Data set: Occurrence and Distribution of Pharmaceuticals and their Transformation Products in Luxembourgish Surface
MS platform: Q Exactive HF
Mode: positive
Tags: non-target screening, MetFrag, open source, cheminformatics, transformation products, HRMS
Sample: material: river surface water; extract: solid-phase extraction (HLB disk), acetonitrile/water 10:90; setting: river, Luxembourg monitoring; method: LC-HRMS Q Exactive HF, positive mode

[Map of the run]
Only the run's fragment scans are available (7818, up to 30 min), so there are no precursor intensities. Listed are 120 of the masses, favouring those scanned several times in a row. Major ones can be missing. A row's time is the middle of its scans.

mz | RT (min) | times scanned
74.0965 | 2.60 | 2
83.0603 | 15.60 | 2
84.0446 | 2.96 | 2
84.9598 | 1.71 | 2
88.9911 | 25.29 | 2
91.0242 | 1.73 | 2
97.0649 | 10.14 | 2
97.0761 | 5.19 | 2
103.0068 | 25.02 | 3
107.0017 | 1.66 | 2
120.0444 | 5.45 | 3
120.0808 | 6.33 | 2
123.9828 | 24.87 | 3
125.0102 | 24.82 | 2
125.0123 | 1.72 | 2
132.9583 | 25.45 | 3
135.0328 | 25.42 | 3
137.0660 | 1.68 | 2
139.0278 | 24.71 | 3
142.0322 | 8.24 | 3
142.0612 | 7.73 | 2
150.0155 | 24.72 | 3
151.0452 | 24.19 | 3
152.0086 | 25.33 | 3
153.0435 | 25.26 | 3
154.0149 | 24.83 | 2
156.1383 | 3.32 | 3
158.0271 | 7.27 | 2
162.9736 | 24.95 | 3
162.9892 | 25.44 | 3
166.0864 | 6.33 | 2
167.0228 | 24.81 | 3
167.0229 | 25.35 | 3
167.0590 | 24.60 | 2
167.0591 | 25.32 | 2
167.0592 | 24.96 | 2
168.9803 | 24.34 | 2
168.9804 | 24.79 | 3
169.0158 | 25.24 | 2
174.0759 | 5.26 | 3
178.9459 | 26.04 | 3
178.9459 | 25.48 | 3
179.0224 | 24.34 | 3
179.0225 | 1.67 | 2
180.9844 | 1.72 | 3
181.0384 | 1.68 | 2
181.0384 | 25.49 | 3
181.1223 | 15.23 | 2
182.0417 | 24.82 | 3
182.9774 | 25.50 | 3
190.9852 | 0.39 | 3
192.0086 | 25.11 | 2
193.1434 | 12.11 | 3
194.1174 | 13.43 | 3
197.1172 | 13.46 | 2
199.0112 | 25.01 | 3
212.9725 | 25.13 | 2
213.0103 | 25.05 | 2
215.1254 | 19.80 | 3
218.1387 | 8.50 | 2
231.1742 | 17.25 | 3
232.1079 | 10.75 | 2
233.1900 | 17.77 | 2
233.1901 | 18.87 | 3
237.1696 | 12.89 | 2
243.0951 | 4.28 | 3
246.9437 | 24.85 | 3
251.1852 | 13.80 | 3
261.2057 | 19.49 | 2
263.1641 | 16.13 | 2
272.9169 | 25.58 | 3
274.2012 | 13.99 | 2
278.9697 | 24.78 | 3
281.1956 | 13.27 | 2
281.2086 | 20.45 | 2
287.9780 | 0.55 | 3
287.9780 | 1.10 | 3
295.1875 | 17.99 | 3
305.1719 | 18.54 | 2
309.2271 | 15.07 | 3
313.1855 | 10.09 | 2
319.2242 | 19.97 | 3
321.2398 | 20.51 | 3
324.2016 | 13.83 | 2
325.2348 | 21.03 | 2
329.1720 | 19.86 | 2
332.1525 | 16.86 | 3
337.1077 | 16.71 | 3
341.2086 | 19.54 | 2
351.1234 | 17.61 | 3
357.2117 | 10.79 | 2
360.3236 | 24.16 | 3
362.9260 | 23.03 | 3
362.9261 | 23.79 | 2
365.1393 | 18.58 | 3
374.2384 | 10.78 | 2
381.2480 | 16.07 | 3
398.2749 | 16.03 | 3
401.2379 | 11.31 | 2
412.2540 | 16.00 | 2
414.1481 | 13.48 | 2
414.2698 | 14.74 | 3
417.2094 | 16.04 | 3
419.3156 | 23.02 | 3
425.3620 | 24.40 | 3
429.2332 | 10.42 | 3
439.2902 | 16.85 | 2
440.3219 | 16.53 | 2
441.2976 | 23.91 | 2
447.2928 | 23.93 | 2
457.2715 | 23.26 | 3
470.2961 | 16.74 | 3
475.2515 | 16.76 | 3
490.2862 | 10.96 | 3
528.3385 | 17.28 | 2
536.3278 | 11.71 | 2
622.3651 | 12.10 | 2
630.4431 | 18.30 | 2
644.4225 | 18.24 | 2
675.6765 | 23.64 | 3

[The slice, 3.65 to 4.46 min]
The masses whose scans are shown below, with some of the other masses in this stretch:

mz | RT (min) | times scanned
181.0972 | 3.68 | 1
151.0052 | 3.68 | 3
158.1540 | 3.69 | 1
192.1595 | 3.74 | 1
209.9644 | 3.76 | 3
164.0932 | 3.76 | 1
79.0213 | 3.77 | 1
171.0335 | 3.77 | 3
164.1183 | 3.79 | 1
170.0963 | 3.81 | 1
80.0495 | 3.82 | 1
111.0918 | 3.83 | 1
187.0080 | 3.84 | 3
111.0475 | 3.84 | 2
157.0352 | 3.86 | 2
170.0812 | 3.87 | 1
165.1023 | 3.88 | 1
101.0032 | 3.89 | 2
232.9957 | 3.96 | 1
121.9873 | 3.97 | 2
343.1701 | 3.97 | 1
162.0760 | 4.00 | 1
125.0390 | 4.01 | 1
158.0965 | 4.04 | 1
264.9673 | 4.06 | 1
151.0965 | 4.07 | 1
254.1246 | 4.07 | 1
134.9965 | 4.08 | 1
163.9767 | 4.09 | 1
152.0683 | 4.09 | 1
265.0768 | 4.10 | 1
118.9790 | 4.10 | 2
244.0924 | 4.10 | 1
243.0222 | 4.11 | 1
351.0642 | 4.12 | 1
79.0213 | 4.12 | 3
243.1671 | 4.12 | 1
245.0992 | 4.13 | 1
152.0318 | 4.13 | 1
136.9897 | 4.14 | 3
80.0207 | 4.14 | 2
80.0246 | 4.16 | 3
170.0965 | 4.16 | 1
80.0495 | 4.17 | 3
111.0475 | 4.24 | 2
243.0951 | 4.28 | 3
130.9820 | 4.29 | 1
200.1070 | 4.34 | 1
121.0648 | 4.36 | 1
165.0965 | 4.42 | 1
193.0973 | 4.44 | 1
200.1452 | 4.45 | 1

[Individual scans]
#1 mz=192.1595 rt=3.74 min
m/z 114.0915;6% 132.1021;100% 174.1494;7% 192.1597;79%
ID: C9H22NO3+; most likely C9H21NO3 as [M+H]+. No structure assigned.
Peaks: m/z 192.1597 C9H22NO3+ precursor | m/z 174.1494 C9H20NO2+ (loss of H2O) | m/z 132.1021 C6H14NO2+ (loss of C3H8O) | m/z 114.0915 C6H12NO+
Possible structures for C9H21NO3 [M+H]+ (probability): 0.41 2-[2-hydroxyethyl(2-propoxyethyl)amino]ethanol, CCCOCCN(CCO)CCO | 0.33 2-[2-hydroxyethyl(2-propan-2-yloxyethyl)amino]ethanol, CC(C)OCCN(CCO)CCO | 0.08 Triisopropanolamine, CC(O)CN(CC(C)O)CC(C)O | 0.18 not listed

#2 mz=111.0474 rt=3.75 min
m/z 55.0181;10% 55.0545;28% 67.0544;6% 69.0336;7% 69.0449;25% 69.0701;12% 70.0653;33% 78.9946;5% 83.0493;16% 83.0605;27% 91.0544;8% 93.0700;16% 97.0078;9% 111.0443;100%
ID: Unknown.

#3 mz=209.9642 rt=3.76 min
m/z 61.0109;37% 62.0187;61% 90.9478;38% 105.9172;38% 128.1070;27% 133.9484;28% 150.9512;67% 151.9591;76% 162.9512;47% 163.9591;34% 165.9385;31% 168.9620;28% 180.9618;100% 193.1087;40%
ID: Likely inorganic or metal-containing ion.

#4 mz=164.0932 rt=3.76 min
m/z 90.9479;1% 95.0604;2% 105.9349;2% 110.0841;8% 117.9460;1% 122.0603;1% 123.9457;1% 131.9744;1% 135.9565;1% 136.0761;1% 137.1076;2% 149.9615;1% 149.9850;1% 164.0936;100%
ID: Ion formula probably C7H10N5+.

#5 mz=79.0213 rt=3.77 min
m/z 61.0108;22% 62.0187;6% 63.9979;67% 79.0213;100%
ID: C2H6OS, seen as [M+H]+; assigned to Dimethyl sulfoxide, C[S+](C)[O-].
Peaks: m/z 79.0213 C2H7OS+ precursor | m/z 61.0108 C2H5S+ (loss of H2O)
Possible structures for C2H6OS [M+H]+ (probability): 0.90 Dimethyl sulfoxide, C[S+](C)[O-] | 0.10 not listed

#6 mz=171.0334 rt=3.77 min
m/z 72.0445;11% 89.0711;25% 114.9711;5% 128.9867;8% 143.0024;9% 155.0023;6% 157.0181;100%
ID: Reads as calcium adduct ion (CaC7H10NNa+).

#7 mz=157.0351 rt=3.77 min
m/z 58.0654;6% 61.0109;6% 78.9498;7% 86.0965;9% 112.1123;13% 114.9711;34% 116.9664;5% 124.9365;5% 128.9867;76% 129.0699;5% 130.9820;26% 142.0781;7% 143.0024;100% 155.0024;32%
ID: Ion formula probably C4H13O2S2+. This ion alone may not settle the call.

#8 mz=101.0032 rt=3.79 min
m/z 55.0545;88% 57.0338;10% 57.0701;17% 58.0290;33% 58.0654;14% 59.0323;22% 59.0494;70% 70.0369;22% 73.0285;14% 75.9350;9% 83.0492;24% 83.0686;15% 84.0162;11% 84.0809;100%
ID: Unassigned.

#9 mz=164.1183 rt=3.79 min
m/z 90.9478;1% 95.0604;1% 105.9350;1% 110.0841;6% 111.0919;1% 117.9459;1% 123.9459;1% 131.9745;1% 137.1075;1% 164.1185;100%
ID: Ion formula probably C9H14N3+.
Peaks: m/z 164.1185 C9H14N3+ precursor | m/z 137.1075 C8H13N2+ (loss of HCN) | m/z 111.0919 C6H11N2+ (loss of C3H3N) | m/z 95.0604 C5H7N2+ (loss of C4H7N)

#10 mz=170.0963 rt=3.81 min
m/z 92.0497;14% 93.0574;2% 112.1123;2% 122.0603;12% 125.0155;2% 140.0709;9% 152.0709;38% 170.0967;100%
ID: Composition C12H12N+; not identified further. A better scan would help confirm this.

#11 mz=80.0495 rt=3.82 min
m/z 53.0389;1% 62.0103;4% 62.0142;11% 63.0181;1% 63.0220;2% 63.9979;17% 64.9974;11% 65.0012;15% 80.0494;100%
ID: Ion formula probably C5H6N+.

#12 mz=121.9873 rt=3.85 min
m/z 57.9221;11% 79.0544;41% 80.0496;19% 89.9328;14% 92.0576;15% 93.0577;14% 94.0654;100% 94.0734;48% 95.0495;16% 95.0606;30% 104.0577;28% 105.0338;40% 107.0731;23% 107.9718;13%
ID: Unassigned.

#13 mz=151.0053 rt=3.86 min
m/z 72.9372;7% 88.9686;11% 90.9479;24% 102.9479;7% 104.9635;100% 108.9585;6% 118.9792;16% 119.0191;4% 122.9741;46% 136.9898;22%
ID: Likely inorganic or metal-containing ion.

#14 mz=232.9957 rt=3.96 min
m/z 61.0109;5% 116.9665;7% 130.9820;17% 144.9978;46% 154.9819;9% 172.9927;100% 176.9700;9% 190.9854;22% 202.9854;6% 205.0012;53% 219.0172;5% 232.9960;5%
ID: Mass differences fit CO to 205.0012, C2H2O to 190.9854.

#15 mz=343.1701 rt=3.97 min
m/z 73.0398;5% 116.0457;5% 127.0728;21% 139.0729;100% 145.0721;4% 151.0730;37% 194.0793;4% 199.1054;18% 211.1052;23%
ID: No confident match or formula.

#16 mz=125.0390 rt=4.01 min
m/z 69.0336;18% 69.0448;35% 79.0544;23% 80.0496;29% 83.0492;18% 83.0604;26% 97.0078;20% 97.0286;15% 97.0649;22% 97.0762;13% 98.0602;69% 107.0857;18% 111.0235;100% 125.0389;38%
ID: Mass differences fit C2H4 to 97.0078.

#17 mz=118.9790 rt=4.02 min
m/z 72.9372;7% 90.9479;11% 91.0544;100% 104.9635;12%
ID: Mass differences fit C2H4 to 90.9479.

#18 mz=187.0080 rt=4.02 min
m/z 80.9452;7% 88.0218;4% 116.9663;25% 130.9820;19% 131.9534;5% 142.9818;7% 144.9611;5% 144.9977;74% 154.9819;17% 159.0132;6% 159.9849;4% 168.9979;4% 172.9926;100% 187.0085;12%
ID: Mass differences fit CH4O to 154.9819, C2H2O to 144.9977.

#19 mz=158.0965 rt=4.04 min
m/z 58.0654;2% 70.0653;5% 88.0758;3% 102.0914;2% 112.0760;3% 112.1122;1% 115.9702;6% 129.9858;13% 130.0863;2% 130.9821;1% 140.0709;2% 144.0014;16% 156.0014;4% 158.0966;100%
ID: Unassigned.

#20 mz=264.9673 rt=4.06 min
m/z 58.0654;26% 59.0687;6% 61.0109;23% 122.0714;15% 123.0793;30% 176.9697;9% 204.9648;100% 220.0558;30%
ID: Likely inorganic or metal-containing ion. A better scan would help confirm this.

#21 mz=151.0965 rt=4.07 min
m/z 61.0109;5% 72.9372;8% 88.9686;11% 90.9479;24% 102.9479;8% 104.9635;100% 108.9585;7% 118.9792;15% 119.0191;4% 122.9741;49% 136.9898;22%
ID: C6H15O4+; most likely C6H14O4 as [M+H]+. No structure assigned. Much of the strong signal is not assigned to this ion.

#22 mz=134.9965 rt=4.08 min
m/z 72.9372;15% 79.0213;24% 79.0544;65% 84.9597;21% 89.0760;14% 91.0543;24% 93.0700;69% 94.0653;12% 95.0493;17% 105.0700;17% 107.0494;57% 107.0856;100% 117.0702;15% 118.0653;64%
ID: Likely inorganic or metal-containing ion. A better scan would help confirm this.

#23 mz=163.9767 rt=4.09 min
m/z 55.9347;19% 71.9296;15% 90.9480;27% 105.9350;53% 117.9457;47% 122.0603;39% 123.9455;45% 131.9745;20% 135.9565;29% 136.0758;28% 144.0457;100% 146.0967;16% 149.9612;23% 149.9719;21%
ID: Likely inorganic or metal-containing ion.

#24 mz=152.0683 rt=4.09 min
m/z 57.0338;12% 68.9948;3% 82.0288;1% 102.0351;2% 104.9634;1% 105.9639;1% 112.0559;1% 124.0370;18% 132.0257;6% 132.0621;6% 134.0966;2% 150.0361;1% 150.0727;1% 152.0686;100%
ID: Ion formula probably C6H11NNaO2+. This ion alone may not settle the call.
Peaks: m/z 152.0686 C6H11NNaO2+ precursor | m/z 124.0370 C4H7NNaO2+ (loss of C2H4) | m/z 82.0288 C4H4NO+ | m/z 68.9948 CH2NaO2+ (loss of C5H9N) | m/z 57.0338 C3H5O+ (loss of C3H6NNaO)

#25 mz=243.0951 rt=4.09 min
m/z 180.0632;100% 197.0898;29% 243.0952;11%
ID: Tentatively N(6)-trifluoroacetyl-lysine, NC(CCCCNC(=O)C(F)(F)F)C(=O)O (C8H13F3N2O3, [M+H]+). Class: Carboxylic acids and derivatives.
Peaks: m/z 243.0952 C8H14F3N2O3+ precursor | m/z 197.0898 C7H12F3N2O+ (loss of CH2O2) | m/z 180.0632 C7H9F3NO+ (loss of CH5NO2)
Possible structures for C8H13F3N2O3 [M+H]+ (probability): 0.64 N(6)-trifluoroacetyl-lysine, NC(CCCCNC(=O)C(F)(F)F)C(=O)O | 0.36 not listed

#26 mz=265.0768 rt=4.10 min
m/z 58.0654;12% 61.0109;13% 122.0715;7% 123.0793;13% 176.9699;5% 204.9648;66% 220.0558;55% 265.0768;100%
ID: Ion formula probably C8H13F3N2NaO3+. This ion alone may not settle the call.

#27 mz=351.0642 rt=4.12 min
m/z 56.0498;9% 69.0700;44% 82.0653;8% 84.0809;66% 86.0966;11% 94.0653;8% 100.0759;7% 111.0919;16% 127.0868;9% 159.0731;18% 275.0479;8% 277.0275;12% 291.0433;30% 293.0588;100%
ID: Mass differences fit C2H4O2 to 291.0433. Small ions: 127.0868 C6H11N2O+, 111.0919 C6H11N2+, 100.0759 C5H10NO+, 94.0653 C6H8N+, 86.0966 C5H12N+, 84.0809 C5H10N+, 82.0653 C5H8N+, 69.0700 C5H9+, 56.0498 C3H6N+. Candidate ion formulas, none certain: C18H12ClN4O2+ 0.37.

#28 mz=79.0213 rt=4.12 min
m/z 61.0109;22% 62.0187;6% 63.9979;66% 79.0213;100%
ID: C2H6OS, seen as [M+H]+; assigned to Dimethyl sulfoxide, C[S+](C)[O-].
Peaks: m/z 79.0213 C2H7OS+ precursor | m/z 61.0109 C2H5S+ (loss of H2O)
Possible structures for C2H6OS [M+H]+ (probability): 0.90 Dimethyl sulfoxide, C[S+](C)[O-] | 0.10 not listed

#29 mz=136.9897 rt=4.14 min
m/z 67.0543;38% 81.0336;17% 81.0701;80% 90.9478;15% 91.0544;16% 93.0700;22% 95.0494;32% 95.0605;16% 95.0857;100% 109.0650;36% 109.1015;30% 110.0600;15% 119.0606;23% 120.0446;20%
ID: Reads as iron adduct ion (FeC2H9O3+). A better scan would help confirm this.

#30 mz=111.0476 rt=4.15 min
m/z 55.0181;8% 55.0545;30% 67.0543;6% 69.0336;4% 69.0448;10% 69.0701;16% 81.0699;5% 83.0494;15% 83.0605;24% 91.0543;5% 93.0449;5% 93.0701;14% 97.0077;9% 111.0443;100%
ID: No annotation.

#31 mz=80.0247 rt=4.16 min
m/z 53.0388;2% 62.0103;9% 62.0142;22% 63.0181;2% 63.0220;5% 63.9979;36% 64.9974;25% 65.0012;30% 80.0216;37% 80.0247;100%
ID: Composition C2H7OS+; not identified further. The selected precursor is its M+1 isotope peak.

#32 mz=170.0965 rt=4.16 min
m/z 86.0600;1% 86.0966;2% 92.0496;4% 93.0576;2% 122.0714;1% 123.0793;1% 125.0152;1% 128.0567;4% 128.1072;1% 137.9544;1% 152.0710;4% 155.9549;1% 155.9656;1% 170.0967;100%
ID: Composition C12H12N+; not identified further.

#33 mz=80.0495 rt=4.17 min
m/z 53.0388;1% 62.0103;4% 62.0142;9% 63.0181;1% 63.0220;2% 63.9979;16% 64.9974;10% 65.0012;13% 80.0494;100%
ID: Ion formula probably C5H6N+.

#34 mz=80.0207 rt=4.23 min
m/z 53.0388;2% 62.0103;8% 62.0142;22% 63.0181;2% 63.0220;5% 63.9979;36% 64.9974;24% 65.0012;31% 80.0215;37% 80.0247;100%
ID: Mass differences fit H2O to 62.0103.

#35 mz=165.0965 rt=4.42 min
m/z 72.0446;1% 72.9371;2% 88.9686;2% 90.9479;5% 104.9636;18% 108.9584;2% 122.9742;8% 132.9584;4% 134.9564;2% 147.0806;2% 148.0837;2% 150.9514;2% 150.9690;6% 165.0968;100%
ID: Not annotated.

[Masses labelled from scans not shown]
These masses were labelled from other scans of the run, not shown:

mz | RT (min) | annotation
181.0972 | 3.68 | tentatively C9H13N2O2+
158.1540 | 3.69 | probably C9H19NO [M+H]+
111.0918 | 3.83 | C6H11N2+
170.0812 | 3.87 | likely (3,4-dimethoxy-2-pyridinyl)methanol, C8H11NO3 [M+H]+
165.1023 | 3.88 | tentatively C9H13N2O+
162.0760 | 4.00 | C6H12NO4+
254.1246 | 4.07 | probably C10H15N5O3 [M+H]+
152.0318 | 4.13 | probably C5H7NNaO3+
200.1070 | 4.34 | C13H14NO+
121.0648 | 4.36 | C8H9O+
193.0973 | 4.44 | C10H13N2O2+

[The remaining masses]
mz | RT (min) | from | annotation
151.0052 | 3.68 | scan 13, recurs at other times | probably an inorganic or metal-containing ion (perhaps background, or a peak's tail)
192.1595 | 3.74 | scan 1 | probably C9H21NO3 [M+H]+
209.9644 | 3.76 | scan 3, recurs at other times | probably an inorganic or metal-containing ion (perhaps background, or a peak's tail)
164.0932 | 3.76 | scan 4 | tentatively C7H10N5+
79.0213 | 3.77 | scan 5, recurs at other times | Dimethyl sulfoxide, C2H6OS [M+H]+, usually a lab contaminant (perhaps background, or a peak's tail)
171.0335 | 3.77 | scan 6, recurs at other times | probably a calcium adduct ion (perhaps background, or a peak's tail)
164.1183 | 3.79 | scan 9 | tentatively C9H14N3+
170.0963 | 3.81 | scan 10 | probably C12H12N+
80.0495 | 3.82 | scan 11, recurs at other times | tentatively C5H6N+ (perhaps background, or a peak's tail)
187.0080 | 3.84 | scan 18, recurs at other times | no label (perhaps background, or a peak's tail)
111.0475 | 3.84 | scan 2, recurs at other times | no label (perhaps background, or a peak's tail)
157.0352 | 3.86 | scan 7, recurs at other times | tentatively C4H13O2S2+ (perhaps background, or a peak's tail)
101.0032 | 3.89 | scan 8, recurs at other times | no label (perhaps background, or a peak's tail)
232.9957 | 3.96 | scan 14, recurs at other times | no label (perhaps background, or a peak's tail)
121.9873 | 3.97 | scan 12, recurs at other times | no label (perhaps background, or a peak's tail)
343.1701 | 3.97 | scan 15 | no label
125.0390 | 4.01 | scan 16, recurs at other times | no label (perhaps background, or a peak's tail)
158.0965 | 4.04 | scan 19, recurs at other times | no label (perhaps background, or a peak's tail)
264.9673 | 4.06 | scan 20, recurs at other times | probably an inorganic or metal-containing ion (perhaps background, or a peak's tail)
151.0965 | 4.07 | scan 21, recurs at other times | probably C6H14O4 [M+H]+ (the spectrum may be mixed) (perhaps background, or a peak's tail)
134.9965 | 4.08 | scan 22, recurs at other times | probably an inorganic or metal-containing ion (perhaps background, or a peak's tail)
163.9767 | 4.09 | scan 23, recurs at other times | probably an inorganic or metal-containing ion (perhaps background, or a peak's tail)
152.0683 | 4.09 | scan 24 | tentatively C6H11NNaO2+
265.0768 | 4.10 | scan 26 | tentatively C8H13F3N2NaO3+
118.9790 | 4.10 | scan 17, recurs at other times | no label (perhaps background, or a peak's tail)
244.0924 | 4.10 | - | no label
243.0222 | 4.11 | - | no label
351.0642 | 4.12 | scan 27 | no label
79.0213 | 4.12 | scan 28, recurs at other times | Dimethyl sulfoxide, C2H6OS [M+H]+, usually a lab contaminant (perhaps background, or a peak's tail)
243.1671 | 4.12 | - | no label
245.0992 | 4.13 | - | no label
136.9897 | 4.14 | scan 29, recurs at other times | probably an iron adduct ion (perhaps background, or a peak's tail)
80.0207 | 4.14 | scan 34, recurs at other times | no label (perhaps background, or a peak's tail)
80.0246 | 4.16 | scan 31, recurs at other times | perhaps an isotope peak of C2H7OS+ (perhaps background, or a peak's tail)
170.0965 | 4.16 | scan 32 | probably C12H12N+
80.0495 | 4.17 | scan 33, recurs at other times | tentatively C5H6N+ (perhaps background, or a peak's tail)
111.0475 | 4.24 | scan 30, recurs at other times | no label (perhaps background, or a peak's tail)
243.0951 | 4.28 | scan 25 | tentatively N(6)-trifluoroacetyl-lysine, C8H13F3N2O3 [M+H]+
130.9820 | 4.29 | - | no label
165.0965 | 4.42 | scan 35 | no label
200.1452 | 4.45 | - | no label